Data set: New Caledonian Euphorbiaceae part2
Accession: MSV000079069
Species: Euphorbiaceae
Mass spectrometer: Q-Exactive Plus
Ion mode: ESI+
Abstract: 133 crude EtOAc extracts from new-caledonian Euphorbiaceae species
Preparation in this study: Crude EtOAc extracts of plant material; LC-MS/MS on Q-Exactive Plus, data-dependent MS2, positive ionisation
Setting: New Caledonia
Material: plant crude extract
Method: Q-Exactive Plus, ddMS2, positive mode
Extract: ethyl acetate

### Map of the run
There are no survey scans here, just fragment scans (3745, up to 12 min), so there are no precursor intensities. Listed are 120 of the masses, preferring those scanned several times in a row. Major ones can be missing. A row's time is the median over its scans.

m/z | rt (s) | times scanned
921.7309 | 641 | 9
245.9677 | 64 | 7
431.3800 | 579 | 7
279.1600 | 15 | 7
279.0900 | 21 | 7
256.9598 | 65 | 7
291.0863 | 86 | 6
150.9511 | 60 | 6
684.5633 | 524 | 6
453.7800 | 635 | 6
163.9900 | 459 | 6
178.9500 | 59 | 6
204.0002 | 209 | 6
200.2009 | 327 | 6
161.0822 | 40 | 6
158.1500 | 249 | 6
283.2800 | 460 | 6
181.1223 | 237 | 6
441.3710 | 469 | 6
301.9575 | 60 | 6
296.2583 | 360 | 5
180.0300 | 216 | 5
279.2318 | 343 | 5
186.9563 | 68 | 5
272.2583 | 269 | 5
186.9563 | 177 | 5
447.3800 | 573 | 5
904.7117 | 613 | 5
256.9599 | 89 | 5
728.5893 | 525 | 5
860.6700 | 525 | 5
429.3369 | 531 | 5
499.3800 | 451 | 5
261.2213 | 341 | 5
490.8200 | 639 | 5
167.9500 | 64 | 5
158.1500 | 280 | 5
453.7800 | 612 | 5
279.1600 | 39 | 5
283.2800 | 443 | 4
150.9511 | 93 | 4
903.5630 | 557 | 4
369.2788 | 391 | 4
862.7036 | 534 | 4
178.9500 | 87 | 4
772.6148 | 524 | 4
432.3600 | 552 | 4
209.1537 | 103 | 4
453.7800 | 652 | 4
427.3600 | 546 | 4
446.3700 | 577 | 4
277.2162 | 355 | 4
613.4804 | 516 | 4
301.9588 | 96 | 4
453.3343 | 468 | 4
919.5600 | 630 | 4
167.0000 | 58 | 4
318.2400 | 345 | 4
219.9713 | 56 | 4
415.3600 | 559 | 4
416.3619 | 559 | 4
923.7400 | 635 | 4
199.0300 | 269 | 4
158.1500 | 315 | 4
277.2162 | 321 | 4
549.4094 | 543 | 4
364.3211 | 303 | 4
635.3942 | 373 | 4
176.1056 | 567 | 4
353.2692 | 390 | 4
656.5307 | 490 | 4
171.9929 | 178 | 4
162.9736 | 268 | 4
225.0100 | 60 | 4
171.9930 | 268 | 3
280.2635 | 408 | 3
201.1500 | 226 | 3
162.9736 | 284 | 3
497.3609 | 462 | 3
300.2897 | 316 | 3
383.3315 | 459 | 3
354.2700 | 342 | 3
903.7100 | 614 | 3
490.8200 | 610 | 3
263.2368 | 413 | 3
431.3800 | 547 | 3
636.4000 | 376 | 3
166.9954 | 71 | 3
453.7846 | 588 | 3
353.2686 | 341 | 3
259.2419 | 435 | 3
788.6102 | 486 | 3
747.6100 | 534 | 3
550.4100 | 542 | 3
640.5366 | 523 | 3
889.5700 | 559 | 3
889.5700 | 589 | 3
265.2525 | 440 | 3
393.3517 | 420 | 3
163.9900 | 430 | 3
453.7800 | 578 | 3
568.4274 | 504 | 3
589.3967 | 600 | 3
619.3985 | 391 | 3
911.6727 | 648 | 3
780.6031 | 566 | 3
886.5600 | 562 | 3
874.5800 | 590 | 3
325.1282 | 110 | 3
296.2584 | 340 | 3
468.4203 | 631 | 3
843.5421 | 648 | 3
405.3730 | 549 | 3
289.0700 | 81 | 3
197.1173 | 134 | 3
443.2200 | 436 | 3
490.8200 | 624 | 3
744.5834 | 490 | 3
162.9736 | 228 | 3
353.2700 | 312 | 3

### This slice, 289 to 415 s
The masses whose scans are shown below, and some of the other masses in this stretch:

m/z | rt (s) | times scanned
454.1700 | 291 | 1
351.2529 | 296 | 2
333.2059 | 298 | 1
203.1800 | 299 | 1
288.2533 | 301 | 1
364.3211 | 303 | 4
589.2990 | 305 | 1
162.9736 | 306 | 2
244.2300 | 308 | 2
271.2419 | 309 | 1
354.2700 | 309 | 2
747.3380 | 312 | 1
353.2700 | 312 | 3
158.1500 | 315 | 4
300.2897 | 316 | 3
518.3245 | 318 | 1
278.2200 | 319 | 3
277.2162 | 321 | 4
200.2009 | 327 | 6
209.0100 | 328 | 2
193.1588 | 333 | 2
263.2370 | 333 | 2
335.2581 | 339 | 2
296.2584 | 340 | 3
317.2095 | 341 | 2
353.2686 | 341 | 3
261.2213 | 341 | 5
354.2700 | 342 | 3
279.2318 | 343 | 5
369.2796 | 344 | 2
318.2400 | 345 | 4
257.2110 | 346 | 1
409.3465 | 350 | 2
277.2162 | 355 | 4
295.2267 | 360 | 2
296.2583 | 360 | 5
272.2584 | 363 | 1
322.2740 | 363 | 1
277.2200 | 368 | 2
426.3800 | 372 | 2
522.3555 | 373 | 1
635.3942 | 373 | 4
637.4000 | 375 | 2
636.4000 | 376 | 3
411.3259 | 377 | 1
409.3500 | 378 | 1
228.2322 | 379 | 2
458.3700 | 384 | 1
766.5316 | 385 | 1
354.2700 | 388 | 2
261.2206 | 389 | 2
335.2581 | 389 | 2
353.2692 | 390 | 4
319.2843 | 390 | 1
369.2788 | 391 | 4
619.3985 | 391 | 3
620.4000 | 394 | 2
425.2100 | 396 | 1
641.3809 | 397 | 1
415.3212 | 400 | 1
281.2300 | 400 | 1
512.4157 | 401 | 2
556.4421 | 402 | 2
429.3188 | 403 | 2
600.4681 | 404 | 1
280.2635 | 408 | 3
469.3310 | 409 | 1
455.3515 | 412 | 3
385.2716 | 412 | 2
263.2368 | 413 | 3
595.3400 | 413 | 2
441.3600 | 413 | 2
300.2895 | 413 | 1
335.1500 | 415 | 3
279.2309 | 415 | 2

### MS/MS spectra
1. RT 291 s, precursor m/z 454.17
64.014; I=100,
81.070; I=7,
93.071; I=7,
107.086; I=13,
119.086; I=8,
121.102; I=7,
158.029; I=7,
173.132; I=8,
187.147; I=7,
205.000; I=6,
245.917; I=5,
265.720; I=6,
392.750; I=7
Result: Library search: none. No formula scored well. Fragments with one fitting formula: 121.102 C9H13+, 119.086 C9H11+, 107.086 C8H11+, 81.070 C6H9+.

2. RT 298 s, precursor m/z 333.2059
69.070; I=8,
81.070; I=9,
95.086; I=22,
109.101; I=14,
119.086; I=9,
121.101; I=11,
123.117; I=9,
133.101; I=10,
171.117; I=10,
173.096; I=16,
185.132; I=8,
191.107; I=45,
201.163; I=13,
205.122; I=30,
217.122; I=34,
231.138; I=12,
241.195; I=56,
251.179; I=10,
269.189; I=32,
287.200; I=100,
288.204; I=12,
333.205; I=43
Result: Level 3: C20H28O4 | [M+H]+ | Gibberellin A12 or isomer | C=C1CC23CC1CCC2C1(C)CCCC(C)(C(=O)O)C1C3C(=O)O.
Peaks:
81.070 C6H9+
95.086 C7H11+
109.101 C8H13+
119.086 C9H11+
121.101 C9H13+
133.101 C10H13+
171.117 C13H15+ (loss of C7H14O4)
185.132 C14H17+ (loss of C6H12O4)
191.107 C12H15O2+ (loss of C8H14O2)
201.163 C15H21+ (loss of C5H8O4)
217.122 C14H17O2+ (loss of C6H12O2)
231.138 C15H19O2+ (loss of C5H10O2)
241.195 C18H25+ (loss of C2H4O4)
287.200 C19H27O2+ (loss of CH2O2)
333.205 C20H29O4+ (precursor)

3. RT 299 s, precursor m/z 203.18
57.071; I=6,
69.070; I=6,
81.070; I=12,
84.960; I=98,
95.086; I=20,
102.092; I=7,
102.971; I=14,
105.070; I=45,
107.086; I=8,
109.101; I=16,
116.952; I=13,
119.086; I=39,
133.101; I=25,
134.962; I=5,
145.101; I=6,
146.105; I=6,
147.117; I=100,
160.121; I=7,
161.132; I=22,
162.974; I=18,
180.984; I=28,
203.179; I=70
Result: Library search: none. No formula scored well. Fragments with one fitting formula: 161.132 C12H17+, 147.117 C11H15+, 145.101 C11H13+, 133.101 C10H13+, 119.086 C9H11+, 109.101 C8H13+, 107.086 C8H11+, 105.070 C8H9+, 95.086 C7H11+, 81.070 C6H9+, 69.070 C5H9+.

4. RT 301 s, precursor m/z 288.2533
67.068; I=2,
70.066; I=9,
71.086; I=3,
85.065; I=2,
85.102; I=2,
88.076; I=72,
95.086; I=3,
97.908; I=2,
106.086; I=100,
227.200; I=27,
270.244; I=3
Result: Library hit: Lauryl diethanolamide; C16H33NO3; [M+H]+; C(CCCCCC)CCCCC(=O)N(CCO)CCO. Chain isomers are possible.
Peaks:
70.066 C4H8N+
71.086 C5H11+
85.102 C6H13+
88.076 C4H10NO+
95.086 C7H11+
106.086 C4H12NO2+ (loss of C12H22O)
227.200 C14H27O2+ (loss of C2H7NO)
270.244 C16H32NO2+ (loss of H2O)

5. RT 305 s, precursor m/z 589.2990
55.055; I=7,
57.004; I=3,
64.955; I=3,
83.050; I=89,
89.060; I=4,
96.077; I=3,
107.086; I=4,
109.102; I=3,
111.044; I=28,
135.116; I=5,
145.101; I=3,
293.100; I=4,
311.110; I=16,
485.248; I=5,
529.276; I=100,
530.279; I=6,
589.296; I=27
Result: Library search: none. No formula scored well. Fragments with one fitting formula: 111.044 C6H7O2+, 83.050 C5H7O+.

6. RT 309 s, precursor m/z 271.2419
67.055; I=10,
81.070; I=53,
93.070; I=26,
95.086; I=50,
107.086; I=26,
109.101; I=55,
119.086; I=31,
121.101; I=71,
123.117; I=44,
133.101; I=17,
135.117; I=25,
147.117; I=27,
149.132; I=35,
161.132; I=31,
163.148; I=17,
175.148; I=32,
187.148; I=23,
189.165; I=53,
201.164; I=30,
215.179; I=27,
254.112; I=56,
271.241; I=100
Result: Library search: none. No formula scored well. Fragments with one fitting formula: 161.132 C12H17+, 149.132 C11H17+, 147.117 C11H15+, 135.117 C10H15+, 123.117 C9H15+, 121.101 C9H13+, 119.086 C9H11+, 109.101 C8H13+, 107.086 C8H11+, 95.086 C7H11+, 93.070 C7H9+, 81.070 C6H9+, 67.055 C5H7+.

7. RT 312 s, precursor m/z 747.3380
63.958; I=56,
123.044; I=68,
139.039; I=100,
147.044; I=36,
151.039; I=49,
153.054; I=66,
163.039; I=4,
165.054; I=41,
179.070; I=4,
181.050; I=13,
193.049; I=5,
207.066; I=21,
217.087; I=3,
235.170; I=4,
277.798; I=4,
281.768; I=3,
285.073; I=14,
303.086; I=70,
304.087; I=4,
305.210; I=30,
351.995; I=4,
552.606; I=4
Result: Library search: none. No formula scored well. Fragments with one fitting formula: 153.054 C8H9O3+, 139.039 C7H7O3+, 123.044 C7H7O2+.

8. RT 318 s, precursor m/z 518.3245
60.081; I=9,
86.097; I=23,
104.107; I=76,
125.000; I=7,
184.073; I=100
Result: LPC 18:3, C26H48NO7P, [M+H]+; lysophosphatidylcholine by its class-specific fragments.
Peaks:
60.081 C3H10N+
86.097 C5H12N+
104.107 C5H14NO+
125.000 C2H6O4P+
184.073 C5H15NO4P+

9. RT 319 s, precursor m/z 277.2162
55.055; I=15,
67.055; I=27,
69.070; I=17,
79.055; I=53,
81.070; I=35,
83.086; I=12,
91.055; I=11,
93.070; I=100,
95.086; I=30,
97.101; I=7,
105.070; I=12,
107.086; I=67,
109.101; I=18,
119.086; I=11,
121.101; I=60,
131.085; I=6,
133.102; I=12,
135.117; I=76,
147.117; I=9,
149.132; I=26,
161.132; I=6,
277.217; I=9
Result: [M+H-H2O]+ of FA 18:3;O, C18H30O3; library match, given at the level the spectrum supports. The places of the oxygens and of any double bond are not determined.
Peaks:
55.055 C4H7+
67.055 C5H7+
69.070 C5H9+
79.055 C6H7+ (loss of C12H22O2)
81.070 C6H9+ (loss of C12H20O2)
83.086 C6H11+ (loss of C12H18O2)
91.055 C7H7+ (loss of C11H22O2)
93.070 C7H9+ (loss of C11H20O2)
95.086 C7H11+ (loss of C11H18O2)
97.101 C7H13+ (loss of C11H16O2)
105.070 C8H9+ (loss of C10H20O2)
107.086 C8H11+ (loss of C10H18O2)
109.101 C8H13+ (loss of C10H16O2)
119.086 C9H11+ (loss of C9H18O2)
121.101 C9H13+ (loss of C9H16O2)
131.085 C10H11+ (loss of C8H18O2)
133.102 C10H13+ (loss of C8H16O2)
135.117 C10H15+ (loss of C8H14O2)
147.117 C11H15+ (loss of C7H14O2)
149.132 C11H17+ (loss of C7H12O2)
161.132 C12H17+ (loss of C6H12O2)
277.217 C18H29O2+ (precursor)

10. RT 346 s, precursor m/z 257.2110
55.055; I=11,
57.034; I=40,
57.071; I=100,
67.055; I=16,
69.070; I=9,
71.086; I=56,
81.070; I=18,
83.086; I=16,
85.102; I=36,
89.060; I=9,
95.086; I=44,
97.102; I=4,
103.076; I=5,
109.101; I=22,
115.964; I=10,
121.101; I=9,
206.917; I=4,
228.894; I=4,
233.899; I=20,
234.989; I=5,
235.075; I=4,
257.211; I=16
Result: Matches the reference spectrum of MG 12:0: C15H30O4, ion [M+H-H2O]+.
Peaks:
55.055 C4H7+
57.034 C3H5O+
57.071 C4H9+
67.055 C5H7+ (loss of C10H22O3)
69.070 C5H9+ (loss of C10H20O3)
71.086 C5H11+ (loss of C10H18O3)
81.070 C6H9+ (loss of C9H20O3)
83.086 C6H11+ (loss of C9H18O3)
85.102 C6H13+ (loss of C9H16O3)
95.086 C7H11+ (loss of C8H18O3)
97.102 C7H13+ (loss of C8H16O3)
103.076 C5H11O2+ (loss of C10H18O)
109.101 C8H13+ (loss of C7H16O3)
257.211 C15H29O3+ (precursor)

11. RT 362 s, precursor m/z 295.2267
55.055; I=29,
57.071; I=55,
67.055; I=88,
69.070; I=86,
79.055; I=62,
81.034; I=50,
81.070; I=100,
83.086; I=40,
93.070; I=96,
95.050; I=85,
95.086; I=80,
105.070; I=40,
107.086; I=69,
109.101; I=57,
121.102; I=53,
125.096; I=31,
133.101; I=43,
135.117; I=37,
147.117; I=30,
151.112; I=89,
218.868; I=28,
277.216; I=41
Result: C18H30O3, seen as [M+H]+: FA 18:3;O. The places of the oxygens and of any double bond are not determined.
Peaks:
55.055 C4H7+
57.071 C4H9+
67.055 C5H7+
69.070 C5H9+
79.055 C6H7+
81.034 C5H5O+
81.070 C6H9+
83.086 C6H11+
93.070 C7H9+
95.050 C6H7O+
95.086 C7H11+
105.070 C8H9+ (loss of C10H22O3)
107.086 C8H11+ (loss of C10H20O3)
109.101 C8H13+ (loss of C10H18O3)
121.102 C9H13+ (loss of C9H18O3)
125.096 C8H13O+ (loss of C10H18O2)
133.101 C10H13+ (loss of C8H18O3)
135.117 C10H15+ (loss of C8H16O3)
147.117 C11H15+ (loss of C7H16O3)
151.112 C10H15O+ (loss of C8H16O2)
277.216 C18H29O2+ (loss of H2O)

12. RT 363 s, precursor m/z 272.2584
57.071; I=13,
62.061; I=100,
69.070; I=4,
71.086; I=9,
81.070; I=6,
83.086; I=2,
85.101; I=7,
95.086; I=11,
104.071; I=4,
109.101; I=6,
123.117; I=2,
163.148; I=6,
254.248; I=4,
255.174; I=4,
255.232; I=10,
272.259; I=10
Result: Lipid: NAE 14:0 (C16H33NO2, [M+H]+).
Peaks:
57.071 C4H9+
62.061 C2H8NO+
69.070 C5H9+
71.086 C5H11+
81.070 C6H9+
85.101 C6H13+ (loss of C10H21NO2)
95.086 C7H11+
109.101 C8H13+
254.248 C16H32NO+ (loss of H2O)
255.232 C16H31O2+ (loss of NH3)
272.259 C16H34NO2+ (precursor)

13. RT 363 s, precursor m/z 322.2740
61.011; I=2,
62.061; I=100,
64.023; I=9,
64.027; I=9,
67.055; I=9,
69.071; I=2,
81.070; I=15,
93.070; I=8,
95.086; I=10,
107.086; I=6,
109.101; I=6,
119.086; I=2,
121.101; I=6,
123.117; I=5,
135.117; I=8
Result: [M+H]+ of NAE 18:3, C20H35NO2; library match, given at the level the spectrum supports. The chain is known only by its carbons and double bonds.
Peaks:
62.061 C2H8NO+
67.055 C5H7+
69.071 C5H9+
81.070 C6H9+
93.070 C7H9+
95.086 C7H11+
107.086 C8H11+
109.101 C8H13+
119.086 C9H11+
121.101 C9H13+
123.117 C9H15+ (loss of C11H21NO2)
135.117 C10H15+ (loss of C10H21NO2)

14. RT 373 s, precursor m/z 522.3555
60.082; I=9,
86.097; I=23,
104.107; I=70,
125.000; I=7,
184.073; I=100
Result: Lipid: LPC 18:1 (C26H52NO7P, [M+H]+). The chain is known only by its carbons and double bonds.
Peaks:
60.082 C3H10N+
86.097 C5H12N+
104.107 C5H14NO+
125.000 C2H6O4P+
184.073 C5H15NO4P+

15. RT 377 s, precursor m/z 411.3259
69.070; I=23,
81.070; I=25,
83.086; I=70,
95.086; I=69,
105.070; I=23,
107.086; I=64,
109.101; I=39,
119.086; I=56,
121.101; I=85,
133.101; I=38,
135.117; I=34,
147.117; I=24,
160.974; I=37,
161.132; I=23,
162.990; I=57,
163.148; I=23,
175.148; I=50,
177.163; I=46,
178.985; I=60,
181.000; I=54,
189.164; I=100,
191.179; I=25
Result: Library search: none. No formula scored well. Fragments with one fitting formula: 163.148 C12H19+, 135.117 C10H15+, 133.101 C10H13+, 121.101 C9H13+, 119.086 C9H11+, 109.101 C8H13+, 107.086 C8H11+, 105.070 C8H9+, 95.086 C7H11+, 83.086 C6H11+, 81.070 C6H9+, 69.070 C5H9+.

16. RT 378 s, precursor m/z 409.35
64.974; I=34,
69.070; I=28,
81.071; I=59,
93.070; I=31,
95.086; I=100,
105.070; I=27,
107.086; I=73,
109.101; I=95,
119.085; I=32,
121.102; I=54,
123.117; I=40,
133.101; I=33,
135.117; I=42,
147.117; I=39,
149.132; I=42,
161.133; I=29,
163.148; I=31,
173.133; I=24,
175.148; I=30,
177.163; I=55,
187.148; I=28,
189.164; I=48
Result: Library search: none. No formula scored well. Fragments with one fitting formula: 173.133 C13H17+, 161.133 C12H17+, 147.117 C11H15+, 133.101 C10H13+, 123.117 C9H15+, 121.102 C9H13+, 119.085 C9H11+, 109.101 C8H13+, 107.086 C8H11+, 105.070 C8H9+, 95.086 C7H11+, 93.070 C7H9+, 81.071 C6H9+, 69.070 C5H9+.

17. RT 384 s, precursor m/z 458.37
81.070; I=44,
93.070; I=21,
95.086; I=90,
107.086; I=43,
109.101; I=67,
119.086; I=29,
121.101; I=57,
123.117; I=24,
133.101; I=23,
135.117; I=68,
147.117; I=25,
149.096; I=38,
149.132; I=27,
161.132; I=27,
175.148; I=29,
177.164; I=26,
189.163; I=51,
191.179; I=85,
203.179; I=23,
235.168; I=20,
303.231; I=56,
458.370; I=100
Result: Tentative composition C30H49O3+. What was isolated is the M+1 isotope of that ion. (p = 0.85)

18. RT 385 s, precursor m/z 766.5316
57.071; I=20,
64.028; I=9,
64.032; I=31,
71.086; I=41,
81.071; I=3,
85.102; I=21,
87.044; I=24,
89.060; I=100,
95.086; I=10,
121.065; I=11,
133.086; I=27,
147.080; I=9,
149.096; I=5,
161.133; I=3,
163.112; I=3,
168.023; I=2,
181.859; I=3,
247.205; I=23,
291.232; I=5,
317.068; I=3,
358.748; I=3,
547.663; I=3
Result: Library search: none. No formula scored well. Fragments with one fitting formula: 133.086 C6H13O3+, 121.065 C8H9O+, 95.086 C7H11+, 89.060 C4H9O2+, 87.044 C4H7O2+, 85.102 C6H13+, 71.086 C5H11+. Often a marker: 133.086 (polyethylene glycol unit), 89.060 (polyethylene glycol unit); isomers are possible.

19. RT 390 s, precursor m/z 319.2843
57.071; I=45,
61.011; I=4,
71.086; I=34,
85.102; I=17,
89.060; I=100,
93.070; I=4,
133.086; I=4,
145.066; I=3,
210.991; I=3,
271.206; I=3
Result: C18H38O4, seen as [M+H]+. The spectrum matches Triethylene Glycol Monododecyl Ether, CCCCCCCCCCCCOCCOCCOCCO (MSI level 2). Chain, branch and double-bond positions are not determined.
Peaks:
57.071 C4H9+
71.086 C5H11+
85.102 C6H13+

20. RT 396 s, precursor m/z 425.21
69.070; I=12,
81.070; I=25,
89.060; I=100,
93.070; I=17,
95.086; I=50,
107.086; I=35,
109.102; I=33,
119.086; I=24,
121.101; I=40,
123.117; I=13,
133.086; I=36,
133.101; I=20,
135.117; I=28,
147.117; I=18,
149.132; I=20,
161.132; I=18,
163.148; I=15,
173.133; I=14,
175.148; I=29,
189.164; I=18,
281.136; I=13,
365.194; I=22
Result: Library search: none. No formula scored well. Fragments with one fitting formula: 173.133 C13H17+, 163.148 C12H19+, 147.117 C11H15+, 135.117 C10H15+, 133.101 C10H13+, 133.086 C6H13O3+, 123.117 C9H15+, 121.101 C9H13+, 119.086 C9H11+, 109.102 C8H13+, 107.086 C8H11+, 95.086 C7H11+, 93.070 C7H9+, 89.060 C4H9O2+, 81.070 C6H9+, 69.070 C5H9+. Often a marker: 133.086 (polyethylene glycol unit), 89.060 (polyethylene glycol unit); isomers are possible.

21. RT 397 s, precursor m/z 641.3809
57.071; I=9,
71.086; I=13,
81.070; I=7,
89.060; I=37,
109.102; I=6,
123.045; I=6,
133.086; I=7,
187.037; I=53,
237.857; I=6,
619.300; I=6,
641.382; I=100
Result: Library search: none. No formula scored well. Fragments with one fitting formula: 133.086 C6H13O3+, 109.102 C8H13+, 89.060 C4H9O2+, 81.070 C6H9+, 71.086 C5H11+. Often a marker: 89.060 (polyethylene glycol unit); isomers are possible.

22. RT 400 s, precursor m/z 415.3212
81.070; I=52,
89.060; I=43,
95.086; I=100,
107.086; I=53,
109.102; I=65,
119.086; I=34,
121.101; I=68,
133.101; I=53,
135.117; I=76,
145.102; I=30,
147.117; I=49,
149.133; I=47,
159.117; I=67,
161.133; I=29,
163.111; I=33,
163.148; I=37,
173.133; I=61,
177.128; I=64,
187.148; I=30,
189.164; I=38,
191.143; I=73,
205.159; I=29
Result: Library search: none. No formula scored well. Fragments with one fitting formula: 173.133 C13H17+, 161.133 C12H17+, 159.117 C12H15+, 149.133 C11H17+, 147.117 C11H15+, 145.102 C11H13+, 135.117 C10H15+, 133.101 C10H13+, 121.101 C9H13+, 119.086 C9H11+, 109.102 C8H13+, 107.086 C8H11+, 95.086 C7H11+, 89.060 C4H9O2+, 81.070 C6H9+. Often a marker: 89.060 (polyethylene glycol unit); isomers are possible.

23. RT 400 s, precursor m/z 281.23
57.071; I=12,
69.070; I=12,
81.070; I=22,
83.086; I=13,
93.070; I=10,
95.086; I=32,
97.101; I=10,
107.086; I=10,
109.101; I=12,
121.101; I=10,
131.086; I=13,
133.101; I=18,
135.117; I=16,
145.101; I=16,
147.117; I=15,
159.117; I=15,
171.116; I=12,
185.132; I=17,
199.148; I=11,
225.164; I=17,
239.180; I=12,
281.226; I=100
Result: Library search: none. No formula scored well. Fragments with one fitting formula: 135.117 C10H15+, 121.101 C9H13+, 109.101 C8H13+, 107.086 C8H11+, 97.101 C7H13+, 95.086 C7H11+, 93.070 C7H9+, 83.086 C6H11+, 81.070 C6H9+, 69.070 C5H9+.

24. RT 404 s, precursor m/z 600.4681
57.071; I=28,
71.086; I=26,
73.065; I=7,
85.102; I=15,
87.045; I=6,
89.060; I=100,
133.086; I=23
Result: [M+NH4]+ of Polidocanol (C30H62O10); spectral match. C(COCCOCCOCCOCCOCCO)OCCOCCOCCOCCCCCCCCCCCC Chain, branch and double-bond positions are not determined.
Peaks:
57.071 C4H9+
71.086 C5H11+
73.065 C4H9O+
85.102 C6H13+
87.045 C4H7O2+
89.060 C4H9O2+
133.086 C6H13O3+

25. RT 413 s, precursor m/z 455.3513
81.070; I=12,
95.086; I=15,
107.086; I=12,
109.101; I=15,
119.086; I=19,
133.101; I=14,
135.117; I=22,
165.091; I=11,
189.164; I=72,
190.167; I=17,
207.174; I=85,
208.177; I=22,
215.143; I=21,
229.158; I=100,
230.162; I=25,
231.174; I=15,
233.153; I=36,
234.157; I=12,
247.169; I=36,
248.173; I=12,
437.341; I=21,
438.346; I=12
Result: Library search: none. No formula scored well. Fragments with one fitting formula: 135.117 C10H15+, 133.101 C10H13+, 119.086 C9H11+, 109.101 C8H13+, 107.086 C8H11+, 95.086 C7H11+, 81.070 C6H9+.

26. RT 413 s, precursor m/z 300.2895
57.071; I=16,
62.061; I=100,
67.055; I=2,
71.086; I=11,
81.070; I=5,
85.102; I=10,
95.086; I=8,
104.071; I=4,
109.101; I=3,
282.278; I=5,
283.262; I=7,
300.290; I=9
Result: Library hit: Palmitoylethanolamide; C18H37NO2; [M+H]+; CCCCCCCCCCCCCCCC(=O)NCCO. In shorthand, NAE 16:0. The spectrum does not place double bonds or branches.
Peaks:
57.071 C4H9+
62.061 C2H8NO+
67.055 C5H7+
71.086 C5H11+
81.070 C6H9+
85.102 C6H13+
95.086 C7H11+
109.101 C8H13+
300.290 C18H38NO2+ (precursor)

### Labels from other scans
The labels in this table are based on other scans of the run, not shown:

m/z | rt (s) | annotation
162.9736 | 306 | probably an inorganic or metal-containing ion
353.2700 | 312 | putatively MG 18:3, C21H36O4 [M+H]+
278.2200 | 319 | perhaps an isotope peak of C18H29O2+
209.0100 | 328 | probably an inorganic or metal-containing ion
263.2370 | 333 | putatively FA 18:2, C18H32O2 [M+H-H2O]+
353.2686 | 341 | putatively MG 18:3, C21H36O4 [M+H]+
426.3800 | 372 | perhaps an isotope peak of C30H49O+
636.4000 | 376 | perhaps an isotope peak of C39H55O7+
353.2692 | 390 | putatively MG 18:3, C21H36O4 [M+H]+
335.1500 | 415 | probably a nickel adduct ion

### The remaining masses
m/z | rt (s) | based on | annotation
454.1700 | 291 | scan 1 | unlabelled
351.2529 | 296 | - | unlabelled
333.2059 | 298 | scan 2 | tentatively Gibberellin A12 or an isomer, C20H28O4 [M+H]+
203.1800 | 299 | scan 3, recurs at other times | unlabelled (perhaps background, or a peak's tail)
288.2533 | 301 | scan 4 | putatively Lauryl diethanolamide or an isomer, C16H33NO3 [M+H]+, usually a lab contaminant
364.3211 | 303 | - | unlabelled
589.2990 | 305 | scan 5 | unlabelled
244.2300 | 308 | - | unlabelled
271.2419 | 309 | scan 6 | unlabelled
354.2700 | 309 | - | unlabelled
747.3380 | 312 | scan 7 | unlabelled
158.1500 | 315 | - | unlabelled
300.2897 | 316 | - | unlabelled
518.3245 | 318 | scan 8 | LPC 18:3, C26H48NO7P [M+H]+
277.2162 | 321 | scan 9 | putatively FA 18:3;O, C18H30O3 [M+H-H2O]+
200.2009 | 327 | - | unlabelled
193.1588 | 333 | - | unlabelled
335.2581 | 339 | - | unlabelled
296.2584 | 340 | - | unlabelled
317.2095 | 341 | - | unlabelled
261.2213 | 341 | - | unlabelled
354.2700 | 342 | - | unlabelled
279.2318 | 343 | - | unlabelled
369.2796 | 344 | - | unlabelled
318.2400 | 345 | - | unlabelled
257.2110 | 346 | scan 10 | putatively MG 12:0, C15H30O4 [M+H-H2O]+
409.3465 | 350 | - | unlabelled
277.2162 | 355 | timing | probably [M+H-H2O]+ of the molecule that gives 295.2267 (putatively FA 18:3;O)
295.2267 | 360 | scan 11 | putatively FA 18:3;O, C18H30O3 [M+H]+
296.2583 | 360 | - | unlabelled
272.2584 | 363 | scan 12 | NAE 14:0, C16H33NO2 [M+H]+
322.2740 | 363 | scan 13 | putatively NAE 18:3, C20H35NO2 [M+H]+
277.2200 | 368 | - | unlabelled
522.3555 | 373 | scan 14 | LPC 18:1, C26H52NO7P [M+H]+
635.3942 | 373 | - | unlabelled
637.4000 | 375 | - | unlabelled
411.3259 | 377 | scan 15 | unlabelled
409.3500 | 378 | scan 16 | unlabelled
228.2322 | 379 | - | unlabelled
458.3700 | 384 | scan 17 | perhaps an isotope peak of C30H49O3+
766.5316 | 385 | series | likely an ethoxylated polymer, in a series with steps of C2H4O
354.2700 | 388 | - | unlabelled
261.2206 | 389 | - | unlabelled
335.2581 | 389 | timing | probably [M+H-H2O]+ of the molecule that gives 353.2692 (putatively MG 18:3)
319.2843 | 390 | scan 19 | putatively Triethylene Glycol Monododecyl Ether or an isomer, C18H38O4 [M+H]+, usually a lab contaminant
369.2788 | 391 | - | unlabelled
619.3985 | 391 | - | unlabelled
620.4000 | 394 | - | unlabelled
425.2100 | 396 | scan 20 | unlabelled
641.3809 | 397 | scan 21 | unlabelled
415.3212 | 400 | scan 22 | unlabelled
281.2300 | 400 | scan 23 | unlabelled
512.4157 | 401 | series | likely an ethoxylated polymer, in a series with steps of C2H4O
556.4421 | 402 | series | likely an ethoxylated polymer, in a series with steps of C2H4O
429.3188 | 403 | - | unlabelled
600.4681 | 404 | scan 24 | putatively Polidocanol or an isomer, C30H62O10 [M+NH4]+, usually a lab contaminant
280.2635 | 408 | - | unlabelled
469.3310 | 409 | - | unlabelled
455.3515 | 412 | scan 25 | unlabelled
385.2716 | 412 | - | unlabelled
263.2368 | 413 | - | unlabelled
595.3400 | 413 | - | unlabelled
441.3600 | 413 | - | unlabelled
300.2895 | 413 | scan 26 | putatively Palmitoylethanolamide or an isomer, C18H37NO2 [M+H]+
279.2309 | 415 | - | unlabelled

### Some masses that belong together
- At 360 s, 2 masses probably come from one molecule, putatively FA 18:3;O (C18H30O3): 295.2267 [M+H]+ and 277.2162 [M+H-H2O]+.
- At 390 s, 2 masses probably come from one molecule, putatively MG 18:3 (C21H36O4): 353.2692 [M+H]+ and 335.2581 [M+H-H2O]+.